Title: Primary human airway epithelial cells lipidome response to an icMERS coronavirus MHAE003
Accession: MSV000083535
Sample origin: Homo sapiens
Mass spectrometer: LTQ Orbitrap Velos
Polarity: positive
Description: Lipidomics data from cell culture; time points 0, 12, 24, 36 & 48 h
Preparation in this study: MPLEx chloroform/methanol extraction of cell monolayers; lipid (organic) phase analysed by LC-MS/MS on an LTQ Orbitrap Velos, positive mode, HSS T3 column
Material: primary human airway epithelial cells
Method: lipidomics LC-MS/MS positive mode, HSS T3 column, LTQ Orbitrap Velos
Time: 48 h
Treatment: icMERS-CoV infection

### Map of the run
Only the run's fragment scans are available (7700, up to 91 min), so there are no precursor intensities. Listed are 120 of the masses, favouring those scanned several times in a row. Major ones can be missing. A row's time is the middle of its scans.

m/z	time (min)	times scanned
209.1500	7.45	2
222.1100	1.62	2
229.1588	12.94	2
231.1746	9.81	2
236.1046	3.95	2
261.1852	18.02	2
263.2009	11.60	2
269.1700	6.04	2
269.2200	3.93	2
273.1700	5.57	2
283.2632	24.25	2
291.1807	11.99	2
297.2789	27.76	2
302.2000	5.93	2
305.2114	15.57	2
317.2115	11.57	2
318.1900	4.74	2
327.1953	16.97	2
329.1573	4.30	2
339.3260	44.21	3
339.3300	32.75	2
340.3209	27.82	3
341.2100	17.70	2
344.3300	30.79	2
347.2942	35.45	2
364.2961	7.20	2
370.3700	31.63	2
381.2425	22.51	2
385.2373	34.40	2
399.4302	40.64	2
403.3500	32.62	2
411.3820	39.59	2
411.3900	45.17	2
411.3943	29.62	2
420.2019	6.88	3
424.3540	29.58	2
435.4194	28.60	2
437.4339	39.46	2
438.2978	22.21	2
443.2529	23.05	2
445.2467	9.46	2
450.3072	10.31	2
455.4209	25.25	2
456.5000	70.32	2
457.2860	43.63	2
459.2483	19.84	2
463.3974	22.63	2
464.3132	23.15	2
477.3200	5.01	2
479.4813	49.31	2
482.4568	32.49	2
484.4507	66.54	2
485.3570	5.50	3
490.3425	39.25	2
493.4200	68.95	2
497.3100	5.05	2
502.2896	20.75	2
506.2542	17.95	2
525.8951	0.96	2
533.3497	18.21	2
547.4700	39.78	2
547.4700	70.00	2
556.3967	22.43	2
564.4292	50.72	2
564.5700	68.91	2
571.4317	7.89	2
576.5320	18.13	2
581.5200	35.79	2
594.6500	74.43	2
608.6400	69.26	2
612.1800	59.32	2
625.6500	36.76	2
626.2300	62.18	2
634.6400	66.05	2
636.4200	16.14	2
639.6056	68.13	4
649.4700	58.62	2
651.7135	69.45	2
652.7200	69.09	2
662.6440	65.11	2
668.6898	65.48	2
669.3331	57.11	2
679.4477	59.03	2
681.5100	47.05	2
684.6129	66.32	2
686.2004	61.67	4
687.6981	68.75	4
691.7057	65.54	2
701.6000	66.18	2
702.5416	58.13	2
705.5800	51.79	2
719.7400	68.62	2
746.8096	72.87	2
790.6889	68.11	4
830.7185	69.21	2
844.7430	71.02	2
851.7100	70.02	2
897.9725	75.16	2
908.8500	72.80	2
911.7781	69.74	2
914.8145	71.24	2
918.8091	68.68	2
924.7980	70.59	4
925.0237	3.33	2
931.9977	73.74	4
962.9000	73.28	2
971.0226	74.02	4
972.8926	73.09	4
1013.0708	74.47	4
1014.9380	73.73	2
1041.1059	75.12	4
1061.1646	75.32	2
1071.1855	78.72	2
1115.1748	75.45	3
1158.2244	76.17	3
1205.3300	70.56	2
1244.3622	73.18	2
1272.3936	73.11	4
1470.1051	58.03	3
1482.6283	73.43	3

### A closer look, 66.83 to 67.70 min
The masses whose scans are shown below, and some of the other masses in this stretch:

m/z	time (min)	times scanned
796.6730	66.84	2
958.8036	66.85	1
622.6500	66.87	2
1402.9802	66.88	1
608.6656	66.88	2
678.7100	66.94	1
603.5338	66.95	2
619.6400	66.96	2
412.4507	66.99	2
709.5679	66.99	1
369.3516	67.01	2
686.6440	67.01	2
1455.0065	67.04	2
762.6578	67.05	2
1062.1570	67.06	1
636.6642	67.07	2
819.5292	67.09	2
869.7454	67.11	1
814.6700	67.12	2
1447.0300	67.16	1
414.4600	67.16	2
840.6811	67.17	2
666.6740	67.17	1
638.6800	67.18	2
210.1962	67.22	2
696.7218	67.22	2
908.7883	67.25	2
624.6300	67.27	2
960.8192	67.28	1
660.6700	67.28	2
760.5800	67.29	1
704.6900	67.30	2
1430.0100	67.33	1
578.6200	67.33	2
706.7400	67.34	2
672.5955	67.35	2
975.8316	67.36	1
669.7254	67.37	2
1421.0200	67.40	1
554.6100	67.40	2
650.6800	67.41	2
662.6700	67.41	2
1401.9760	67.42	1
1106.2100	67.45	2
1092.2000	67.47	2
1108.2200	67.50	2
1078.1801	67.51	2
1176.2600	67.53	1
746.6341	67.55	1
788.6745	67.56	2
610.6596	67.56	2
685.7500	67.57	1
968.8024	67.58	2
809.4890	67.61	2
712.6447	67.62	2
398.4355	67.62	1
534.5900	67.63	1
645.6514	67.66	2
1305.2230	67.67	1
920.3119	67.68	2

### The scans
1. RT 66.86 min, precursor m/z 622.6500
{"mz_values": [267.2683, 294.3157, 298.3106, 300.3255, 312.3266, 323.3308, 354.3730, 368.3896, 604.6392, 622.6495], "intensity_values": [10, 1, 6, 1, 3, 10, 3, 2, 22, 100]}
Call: C41H84NO2+; most likely C41H83NO2 as [M+H]+. No structure assigned. (p = 0.88).
Assigned peaks: 622.6495 = precursor; 604.6392 = C41H82NO+; 368.3896 = C24H50NO+; 354.3730 = C23H48NO+; 323.3308 = C22H43O+; 312.3266 = C20H42NO+; 298.3106 = C19H40NO+; 267.2683 = C18H35O+

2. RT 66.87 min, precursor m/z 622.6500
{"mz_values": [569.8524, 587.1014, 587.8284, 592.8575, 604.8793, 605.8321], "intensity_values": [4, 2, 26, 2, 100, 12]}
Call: The ion is C41H84NO2+. A better scan would help confirm this.

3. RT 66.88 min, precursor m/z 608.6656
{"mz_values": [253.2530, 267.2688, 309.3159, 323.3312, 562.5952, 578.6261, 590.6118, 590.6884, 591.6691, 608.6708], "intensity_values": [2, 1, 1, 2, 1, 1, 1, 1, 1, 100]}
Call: Tentative composition C41H86NO+. (p = 0.83).
Assigned peaks: 608.6708 = precursor; 578.6261 = C39H80NO+; 323.3312 = C22H43O+; 309.3159 = C21H41O+; 267.2688 = C18H35O+; 253.2530 = C17H33O+

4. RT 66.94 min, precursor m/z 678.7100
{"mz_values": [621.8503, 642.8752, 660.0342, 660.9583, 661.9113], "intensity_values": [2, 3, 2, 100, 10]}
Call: Reads as inorganic or metal-containing ion. (p = 0.80)

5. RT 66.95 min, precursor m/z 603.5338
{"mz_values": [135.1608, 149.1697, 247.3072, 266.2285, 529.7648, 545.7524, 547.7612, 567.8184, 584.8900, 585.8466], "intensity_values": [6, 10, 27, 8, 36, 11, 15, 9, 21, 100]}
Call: The ion is C39H71O4+. A better scan would help confirm this.

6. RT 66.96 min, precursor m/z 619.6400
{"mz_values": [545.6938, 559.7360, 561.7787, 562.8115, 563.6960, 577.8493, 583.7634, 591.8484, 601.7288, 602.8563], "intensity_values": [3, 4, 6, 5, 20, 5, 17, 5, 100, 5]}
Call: The ion is C42H83O2+. A better scan would help confirm this.

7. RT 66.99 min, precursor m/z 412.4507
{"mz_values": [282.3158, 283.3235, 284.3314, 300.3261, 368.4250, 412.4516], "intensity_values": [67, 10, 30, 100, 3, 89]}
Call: C27H58NO+; most likely C27H58NO as [M]+. No structure assigned. (p = 0.92).
Assigned peaks: 412.4516 = precursor; 300.3261 = C19H42NO+; 284.3314 = C19H42N+; 282.3158 = C19H40N+

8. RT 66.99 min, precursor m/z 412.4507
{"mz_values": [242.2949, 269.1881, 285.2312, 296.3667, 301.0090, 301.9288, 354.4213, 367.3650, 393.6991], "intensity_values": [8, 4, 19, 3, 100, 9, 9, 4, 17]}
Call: The ion is C27H58NO+. A better scan would help confirm this. Some main peaks are unassigned, so the spectrum may be mixed.

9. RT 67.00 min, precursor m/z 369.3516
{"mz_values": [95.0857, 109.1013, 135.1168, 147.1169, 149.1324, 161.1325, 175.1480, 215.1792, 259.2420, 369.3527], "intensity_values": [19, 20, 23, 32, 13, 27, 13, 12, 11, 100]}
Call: The ion is C27H45+. (p = 1.00).
Assigned peaks: 369.3527 = precursor; 259.2420 = C19H31+; 215.1792 = C16H23+; 175.1480 = C13H19+; 161.1325 = C12H17+; 149.1324 = C11H17+; 147.1169 = C11H15+; 135.1168 = C10H15+; 109.1013 = C8H13+; 95.0857 = C7H11+

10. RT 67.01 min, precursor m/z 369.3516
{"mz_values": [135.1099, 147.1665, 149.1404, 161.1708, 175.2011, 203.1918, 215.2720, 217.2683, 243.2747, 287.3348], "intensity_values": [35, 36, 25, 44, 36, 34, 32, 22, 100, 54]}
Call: The ion is C27H45+. A better scan would help confirm this. Some main peaks are unassigned, so the spectrum may be mixed.

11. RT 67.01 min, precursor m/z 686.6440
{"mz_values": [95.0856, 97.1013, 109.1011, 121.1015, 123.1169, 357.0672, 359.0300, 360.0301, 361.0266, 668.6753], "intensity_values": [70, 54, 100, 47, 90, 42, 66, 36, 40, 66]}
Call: Tentative formulas, best first: C45H84NO3+ 0.54. Assuming C45H84NO3+: assigned ions: 123.1169 C9H15+, 121.1015 C9H13+, 109.1011 C8H13+, 97.1013 C7H13+, 95.0856 C7H11+. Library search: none.

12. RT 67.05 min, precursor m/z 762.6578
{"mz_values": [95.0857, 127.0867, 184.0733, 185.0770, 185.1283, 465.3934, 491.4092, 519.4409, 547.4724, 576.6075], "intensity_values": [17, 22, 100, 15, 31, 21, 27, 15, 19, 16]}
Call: Level 3: TG 44:3 | C47H84O6 | [M+NH4]+.
Assigned peaks: 576.6075 = C39H78NO+; 547.4724 = C35H63O4+; 519.4409 = C33H59O4+; 491.4092 = C31H55O4+; 465.3934 = C29H53O4+; 95.0857 = C7H11+

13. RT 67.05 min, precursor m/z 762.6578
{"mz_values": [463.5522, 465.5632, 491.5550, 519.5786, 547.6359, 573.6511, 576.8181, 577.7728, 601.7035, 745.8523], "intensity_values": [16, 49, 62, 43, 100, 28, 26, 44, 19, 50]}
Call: The ion is C47H88NO6+. A better scan would help confirm this.

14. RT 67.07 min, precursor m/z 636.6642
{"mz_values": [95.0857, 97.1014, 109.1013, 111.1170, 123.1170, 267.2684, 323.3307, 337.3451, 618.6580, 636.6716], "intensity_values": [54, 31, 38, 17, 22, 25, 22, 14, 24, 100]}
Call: Mass differences fit H2O to 618.6580. Tentative formulas, best first: C42H86NO2+ 0.75. Assuming C42H86NO2+: fragment formulas: 618.6580 C42H84NO+, 337.3451 C23H45O+, 323.3307 C22H43O+, 267.2684 C18H35O+, 123.1170 C9H15+, 111.1170 C8H15+, 109.1013 C8H13+, 97.1014 C7H13+, 95.0857 C7H11+. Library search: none.

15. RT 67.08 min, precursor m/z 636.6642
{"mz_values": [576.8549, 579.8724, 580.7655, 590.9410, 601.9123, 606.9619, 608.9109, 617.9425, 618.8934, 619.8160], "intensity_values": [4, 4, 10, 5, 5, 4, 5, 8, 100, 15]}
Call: The ion is C42H86NO2+. A better scan would help confirm this.

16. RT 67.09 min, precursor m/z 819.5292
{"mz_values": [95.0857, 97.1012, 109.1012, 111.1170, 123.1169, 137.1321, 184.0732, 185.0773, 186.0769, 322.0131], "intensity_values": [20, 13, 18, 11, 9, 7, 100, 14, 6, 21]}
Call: Small ions: 137.1321 C10H17+, 123.1169 C9H15+, 111.1170 C8H15+, 109.1012 C8H13+, 97.1012 C7H13+, 95.0857 C7H11+. Formula: undetermined. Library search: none.

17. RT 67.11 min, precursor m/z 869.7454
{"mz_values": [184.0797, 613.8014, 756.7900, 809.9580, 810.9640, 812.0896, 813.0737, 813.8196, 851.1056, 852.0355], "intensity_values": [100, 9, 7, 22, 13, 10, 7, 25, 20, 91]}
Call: Tentative composition C51H102N2O6P+. A better scan would help confirm this. Some main peaks are unassigned, so the spectrum may be mixed.

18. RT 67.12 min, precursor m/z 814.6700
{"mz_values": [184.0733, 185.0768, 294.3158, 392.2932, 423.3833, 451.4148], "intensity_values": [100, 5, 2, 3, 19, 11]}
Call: Formula only (level 4): ion C47H93NO7P+; adduct uncertain.
Assigned peaks: 451.4148 = C29H55O3+; 423.3833 = C27H51O3+; 184.0733 = C5H15NO4P+

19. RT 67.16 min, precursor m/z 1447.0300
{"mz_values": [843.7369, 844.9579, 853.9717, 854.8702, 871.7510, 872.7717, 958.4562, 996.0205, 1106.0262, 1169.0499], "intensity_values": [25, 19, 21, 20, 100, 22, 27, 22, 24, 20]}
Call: Tentative composition C79H150NO17P2+. Another ion of the same compound would help confirm this. Some main peaks are unassigned, so the spectrum may be mixed.

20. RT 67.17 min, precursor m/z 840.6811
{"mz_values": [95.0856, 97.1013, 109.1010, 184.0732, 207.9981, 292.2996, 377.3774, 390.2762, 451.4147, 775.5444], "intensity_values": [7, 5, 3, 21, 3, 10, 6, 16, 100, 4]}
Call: Tentatively the lipid PE O-44:3 (C49H94NO7P, [M+H]+). (p = 0.56).
Assigned peaks: 451.4147 = C29H55O3+; 390.2762 = C20H41NO4P+; 377.3774 = C26H49O+; 292.2996 = C20H38N+; 184.0732 = C5H15NO4P+; 97.1013 = C7H13+; 95.0856 = C7H11+

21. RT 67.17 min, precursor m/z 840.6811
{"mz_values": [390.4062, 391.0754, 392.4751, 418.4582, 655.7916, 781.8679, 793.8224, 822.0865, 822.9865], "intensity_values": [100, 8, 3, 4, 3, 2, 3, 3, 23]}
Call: The ion is C49H95NO7P+. A better scan would help confirm this.

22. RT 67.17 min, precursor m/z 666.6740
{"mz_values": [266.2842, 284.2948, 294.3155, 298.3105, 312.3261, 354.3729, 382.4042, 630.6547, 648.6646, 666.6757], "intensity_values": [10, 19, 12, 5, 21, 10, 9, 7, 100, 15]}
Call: Tentatively the lipid Cer 43:0;O2 (C43H87NO3, [M+H]+). (p = 0.52).
Assigned peaks: 666.6757 = precursor; 648.6646 = C43H86NO2+; 630.6547 = C43H84NO+; 382.4042 = C25H52NO+; 354.3729 = C23H48NO+; 312.3261 = C20H42NO+; 298.3105 = C19H40NO+; 294.3155 = C20H40N+; 284.2948 = C18H38NO+; 266.2842 = C18H36N+

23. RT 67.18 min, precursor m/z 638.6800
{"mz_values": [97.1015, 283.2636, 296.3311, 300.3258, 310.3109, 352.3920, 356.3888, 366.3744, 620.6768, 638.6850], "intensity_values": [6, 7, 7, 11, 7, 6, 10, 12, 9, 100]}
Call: Tentative composition C42H88NO2+. A better scan would help confirm this. (p = 0.89).
Assigned peaks: 638.6850 = precursor; 356.3888 = C23H50NO+; 352.3920 = C24H50N+; 310.3109 = C20H40NO+; 300.3258 = C19H42NO+; 296.3311 = C20H42N+; 283.2636 = C18H35O2+; 97.1015 = C7H13+

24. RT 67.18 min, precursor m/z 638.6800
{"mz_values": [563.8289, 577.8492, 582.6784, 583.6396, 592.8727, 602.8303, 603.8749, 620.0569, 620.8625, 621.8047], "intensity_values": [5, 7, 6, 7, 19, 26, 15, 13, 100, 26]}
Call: Tentative composition C42H88NO2+. A better scan would help confirm this.

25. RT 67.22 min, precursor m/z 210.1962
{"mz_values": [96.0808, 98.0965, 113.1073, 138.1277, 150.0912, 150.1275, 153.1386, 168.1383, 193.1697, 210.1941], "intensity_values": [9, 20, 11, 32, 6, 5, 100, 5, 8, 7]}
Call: C12H24N3+; most likely C12H23N3 as [M+H]+. No structure assigned. (p = 0.85).
Assigned peaks: 193.1697 = C12H21N2+; 153.1386 = C9H17N2+; 150.1275 = C10H16N+; 138.1277 = C9H16N+; 113.1073 = C6H13N2+; 98.0965 = C6H12N+; 96.0808 = C6H10N+

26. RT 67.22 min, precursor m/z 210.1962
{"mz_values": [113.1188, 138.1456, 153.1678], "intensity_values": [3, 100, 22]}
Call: The ion is C12H24N3+. A better scan would help confirm this. Some main peaks are unassigned, so the spectrum may be mixed.

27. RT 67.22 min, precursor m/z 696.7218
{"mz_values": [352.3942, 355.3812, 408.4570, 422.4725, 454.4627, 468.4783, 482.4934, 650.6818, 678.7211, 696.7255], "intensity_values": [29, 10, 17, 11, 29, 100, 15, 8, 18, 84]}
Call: Tentative formulas, best first: C45H94NO3+ 0.41. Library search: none.

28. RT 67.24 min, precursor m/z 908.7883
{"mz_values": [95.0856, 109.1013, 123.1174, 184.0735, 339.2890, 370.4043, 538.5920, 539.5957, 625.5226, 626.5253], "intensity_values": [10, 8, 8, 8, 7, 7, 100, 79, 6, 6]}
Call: Tentative composition C55H106NO8+. This spectrum alone may not be enough to confirm it. (p = 0.57).
Assigned peaks: 538.5920 = C36H76NO+; 370.4043 = C24H52NO+; 339.2890 = C21H39O3+; 123.1174 = C9H15+; 109.1013 = C8H13+; 95.0856 = C7H11+

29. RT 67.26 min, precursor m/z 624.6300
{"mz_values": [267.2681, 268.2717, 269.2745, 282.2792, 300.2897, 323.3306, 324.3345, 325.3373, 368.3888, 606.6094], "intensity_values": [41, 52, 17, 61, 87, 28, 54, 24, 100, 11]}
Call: Probably Cer 40:0;O2, C40H81NO3, as [M+H]+. (p = 0.86).
Assigned peaks: 368.3888 = C24H50NO+; 323.3306 = C22H43O+; 300.2897 = C18H38NO2+; 282.2792 = C18H36NO+; 267.2681 = C18H35O+

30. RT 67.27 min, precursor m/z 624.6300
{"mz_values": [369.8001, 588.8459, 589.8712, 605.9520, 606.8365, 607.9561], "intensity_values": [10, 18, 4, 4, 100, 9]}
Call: The ion is C40H82NO3+. A better scan would help confirm this.

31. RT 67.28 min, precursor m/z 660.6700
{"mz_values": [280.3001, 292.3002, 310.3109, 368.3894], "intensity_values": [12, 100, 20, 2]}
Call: Probably Cer 44:1;O2, C44H87NO3, as [M+H-H2O]+. (p = 0.81).
Assigned peaks: 310.3109 = C20H40NO+; 292.3002 = C20H38N+; 280.3001 = C19H38N+

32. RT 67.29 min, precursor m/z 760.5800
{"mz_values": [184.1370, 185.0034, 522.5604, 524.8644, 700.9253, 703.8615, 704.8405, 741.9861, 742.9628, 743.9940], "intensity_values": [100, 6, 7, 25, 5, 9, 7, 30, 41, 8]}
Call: Tentative composition C42H83NO8P+. A better scan would help confirm this. (p = 0.89).
Assigned peaks: 522.5604 = C35H72NO+

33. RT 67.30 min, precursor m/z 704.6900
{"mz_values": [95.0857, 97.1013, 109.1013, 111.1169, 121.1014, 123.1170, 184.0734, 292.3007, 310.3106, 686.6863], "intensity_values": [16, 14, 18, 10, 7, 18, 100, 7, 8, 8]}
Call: Small ions: 123.1170 C9H15+, 121.1014 C9H13+, 111.1169 C8H15+, 109.1013 C8H13+, 97.1013 C7H13+, 95.0857 C7H11+. Formula: undetermined. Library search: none.

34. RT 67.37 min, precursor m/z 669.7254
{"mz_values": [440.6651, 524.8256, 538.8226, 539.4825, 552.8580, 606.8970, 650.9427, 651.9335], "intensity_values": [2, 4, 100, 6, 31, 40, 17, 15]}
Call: Reads as inorganic or metal-containing ion. A better scan would help confirm this. (p = 0.71)

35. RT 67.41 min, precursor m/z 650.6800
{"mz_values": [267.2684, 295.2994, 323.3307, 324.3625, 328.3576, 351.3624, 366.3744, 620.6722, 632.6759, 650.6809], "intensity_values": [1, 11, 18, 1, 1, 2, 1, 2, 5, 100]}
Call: Tentative composition C43H88NO2+. (p = 0.68).
Assigned peaks: 650.6809 = precursor; 620.6722 = C42H86NO+; 366.3744 = C24H48NO+; 351.3624 = C24H47O+; 328.3576 = C21H46NO+; 324.3625 = C22H46N+; 323.3307 = C22H43O+; 295.2994 = C20H39O+; 267.2684 = C18H35O+

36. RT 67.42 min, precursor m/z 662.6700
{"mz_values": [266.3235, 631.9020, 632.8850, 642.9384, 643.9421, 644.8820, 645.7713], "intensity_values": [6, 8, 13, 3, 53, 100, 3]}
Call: Tentative composition C44H86NO2+. What was isolated is the M+2 isotope of that ion.

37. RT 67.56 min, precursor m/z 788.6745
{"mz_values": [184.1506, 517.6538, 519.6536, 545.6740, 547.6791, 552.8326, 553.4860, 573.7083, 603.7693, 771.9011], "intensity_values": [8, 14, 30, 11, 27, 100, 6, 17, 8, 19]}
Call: Tentative composition C49H90NO6+. A better scan would help confirm this. Some main peaks are unassigned, so the spectrum may be mixed.

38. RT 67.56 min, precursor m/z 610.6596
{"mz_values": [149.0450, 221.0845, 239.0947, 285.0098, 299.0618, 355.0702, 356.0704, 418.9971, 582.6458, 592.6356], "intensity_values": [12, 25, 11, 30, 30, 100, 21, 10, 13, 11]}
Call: Reads as siloxane background ion. (p = 0.95)

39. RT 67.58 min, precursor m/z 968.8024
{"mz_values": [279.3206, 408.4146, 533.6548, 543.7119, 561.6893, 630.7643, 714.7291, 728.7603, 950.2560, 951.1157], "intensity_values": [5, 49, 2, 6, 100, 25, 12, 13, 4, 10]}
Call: Tentative composition C57H111NO8P+. A better scan would help confirm this.

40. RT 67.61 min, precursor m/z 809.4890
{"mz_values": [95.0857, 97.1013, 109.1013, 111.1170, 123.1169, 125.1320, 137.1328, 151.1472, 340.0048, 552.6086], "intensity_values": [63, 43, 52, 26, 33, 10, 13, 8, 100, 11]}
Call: Small ions: 137.1328 C10H17+, 125.1320 C9H17+, 123.1169 C9H15+, 111.1170 C8H15+, 109.1013 C8H13+, 97.1013 C7H13+, 95.0857 C7H11+. Formula: undetermined. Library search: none.

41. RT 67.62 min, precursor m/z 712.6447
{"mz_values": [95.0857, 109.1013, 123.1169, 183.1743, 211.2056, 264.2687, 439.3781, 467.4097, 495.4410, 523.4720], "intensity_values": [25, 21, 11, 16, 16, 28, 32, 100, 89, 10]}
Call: The ion is C43H86NO6+. (p = 1.00). Class: Glycerolipids.
Assigned peaks: 523.4720 = C33H63O4+; 495.4410 = C31H59O4+; 467.4097 = C29H55O4+; 439.3781 = C27H51O4+; 264.2687 = C18H34N+; 211.2056 = C14H27O+; 183.1743 = C12H23O+; 123.1169 = C9H15+; 109.1013 = C8H13+; 95.0857 = C7H11+

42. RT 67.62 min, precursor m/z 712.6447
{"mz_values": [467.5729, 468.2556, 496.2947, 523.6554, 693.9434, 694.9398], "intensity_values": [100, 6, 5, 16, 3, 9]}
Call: The ion is C43H86NO6+. A better scan would help confirm this.

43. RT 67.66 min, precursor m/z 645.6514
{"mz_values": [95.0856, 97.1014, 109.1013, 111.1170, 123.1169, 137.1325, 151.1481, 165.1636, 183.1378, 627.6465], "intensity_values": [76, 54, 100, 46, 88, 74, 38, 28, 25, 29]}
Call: Tentative composition C44H85O2+. (p = 0.64).
Assigned peaks: 627.6465 = C44H83O+; 183.1378 = C11H19O2+; 165.1636 = C12H21+; 151.1481 = C11H19+; 137.1325 = C10H17+; 123.1169 = C9H15+; 111.1170 = C8H15+; 109.1013 = C8H13+; 97.1014 = C7H13+; 95.0856 = C7H11+

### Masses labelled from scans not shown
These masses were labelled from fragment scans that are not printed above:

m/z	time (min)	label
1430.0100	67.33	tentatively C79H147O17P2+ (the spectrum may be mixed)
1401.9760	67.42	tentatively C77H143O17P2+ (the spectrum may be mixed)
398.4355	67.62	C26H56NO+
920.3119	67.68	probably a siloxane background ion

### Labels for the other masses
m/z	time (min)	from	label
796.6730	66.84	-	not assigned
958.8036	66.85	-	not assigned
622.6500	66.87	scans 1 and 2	probably C41H83NO2 [M+H]+
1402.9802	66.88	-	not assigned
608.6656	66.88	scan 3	tentatively C41H86NO+
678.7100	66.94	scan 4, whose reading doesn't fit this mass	not assigned
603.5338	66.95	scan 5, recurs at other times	probably C39H71O4+ (perhaps background, or a peak's tail)
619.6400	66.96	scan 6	probably C42H83O2+
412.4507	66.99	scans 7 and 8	probably C27H58NO [M]+
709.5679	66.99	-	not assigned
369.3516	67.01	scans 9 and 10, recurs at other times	C27H45+ (perhaps background, or a peak's tail)
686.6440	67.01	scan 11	not assigned
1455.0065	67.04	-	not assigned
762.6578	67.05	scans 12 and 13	TG 44:3, C47H84O6 [M+NH4]+
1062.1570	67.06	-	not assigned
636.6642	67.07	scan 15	probably C42H86NO2+
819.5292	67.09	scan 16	not assigned
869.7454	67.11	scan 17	tentatively C51H102N2O6P+ (the spectrum may be mixed)
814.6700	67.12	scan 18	C47H93NO7P+
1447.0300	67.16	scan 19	tentatively C79H150NO17P2+ (the spectrum may be mixed)
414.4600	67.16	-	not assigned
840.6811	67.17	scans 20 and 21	tentatively PE O-44:3, C49H94NO7P [M+H]+
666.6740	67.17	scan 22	tentatively Cer 43:0;O2, C43H87NO3 [M+H]+
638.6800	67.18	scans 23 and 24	tentatively C42H88NO2+
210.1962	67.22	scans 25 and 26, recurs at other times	probably C12H23N3 [M+H]+ (perhaps background, or a peak's tail)
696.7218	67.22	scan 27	not assigned
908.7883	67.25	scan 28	tentatively C55H106NO8+
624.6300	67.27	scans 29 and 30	likely Cer 40:0;O2, C40H81NO3 [M+H]+
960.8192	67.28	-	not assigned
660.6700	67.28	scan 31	likely Cer 44:1;O2, C44H87NO3 [M+H-H2O]+
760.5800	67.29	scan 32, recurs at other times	tentatively C42H83NO8P+ (perhaps background, or a peak's tail)
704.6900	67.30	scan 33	not assigned
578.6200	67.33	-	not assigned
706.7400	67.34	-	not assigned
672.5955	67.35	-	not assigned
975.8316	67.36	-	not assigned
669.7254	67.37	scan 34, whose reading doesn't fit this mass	not assigned
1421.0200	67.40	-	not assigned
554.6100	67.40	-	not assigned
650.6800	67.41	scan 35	tentatively C43H88NO2+
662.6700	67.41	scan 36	perhaps an isotope peak of C44H86NO2+
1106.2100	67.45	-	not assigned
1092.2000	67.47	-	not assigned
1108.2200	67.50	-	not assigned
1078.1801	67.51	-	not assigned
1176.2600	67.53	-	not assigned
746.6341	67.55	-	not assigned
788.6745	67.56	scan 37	tentatively C49H90NO6+ (the spectrum may be mixed)
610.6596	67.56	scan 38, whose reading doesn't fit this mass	not assigned
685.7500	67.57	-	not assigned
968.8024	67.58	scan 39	tentatively C57H111NO8P+
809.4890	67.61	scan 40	not assigned
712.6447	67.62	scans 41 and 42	C43H86NO6+
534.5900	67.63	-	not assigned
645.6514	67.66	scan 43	tentatively C44H85O2+
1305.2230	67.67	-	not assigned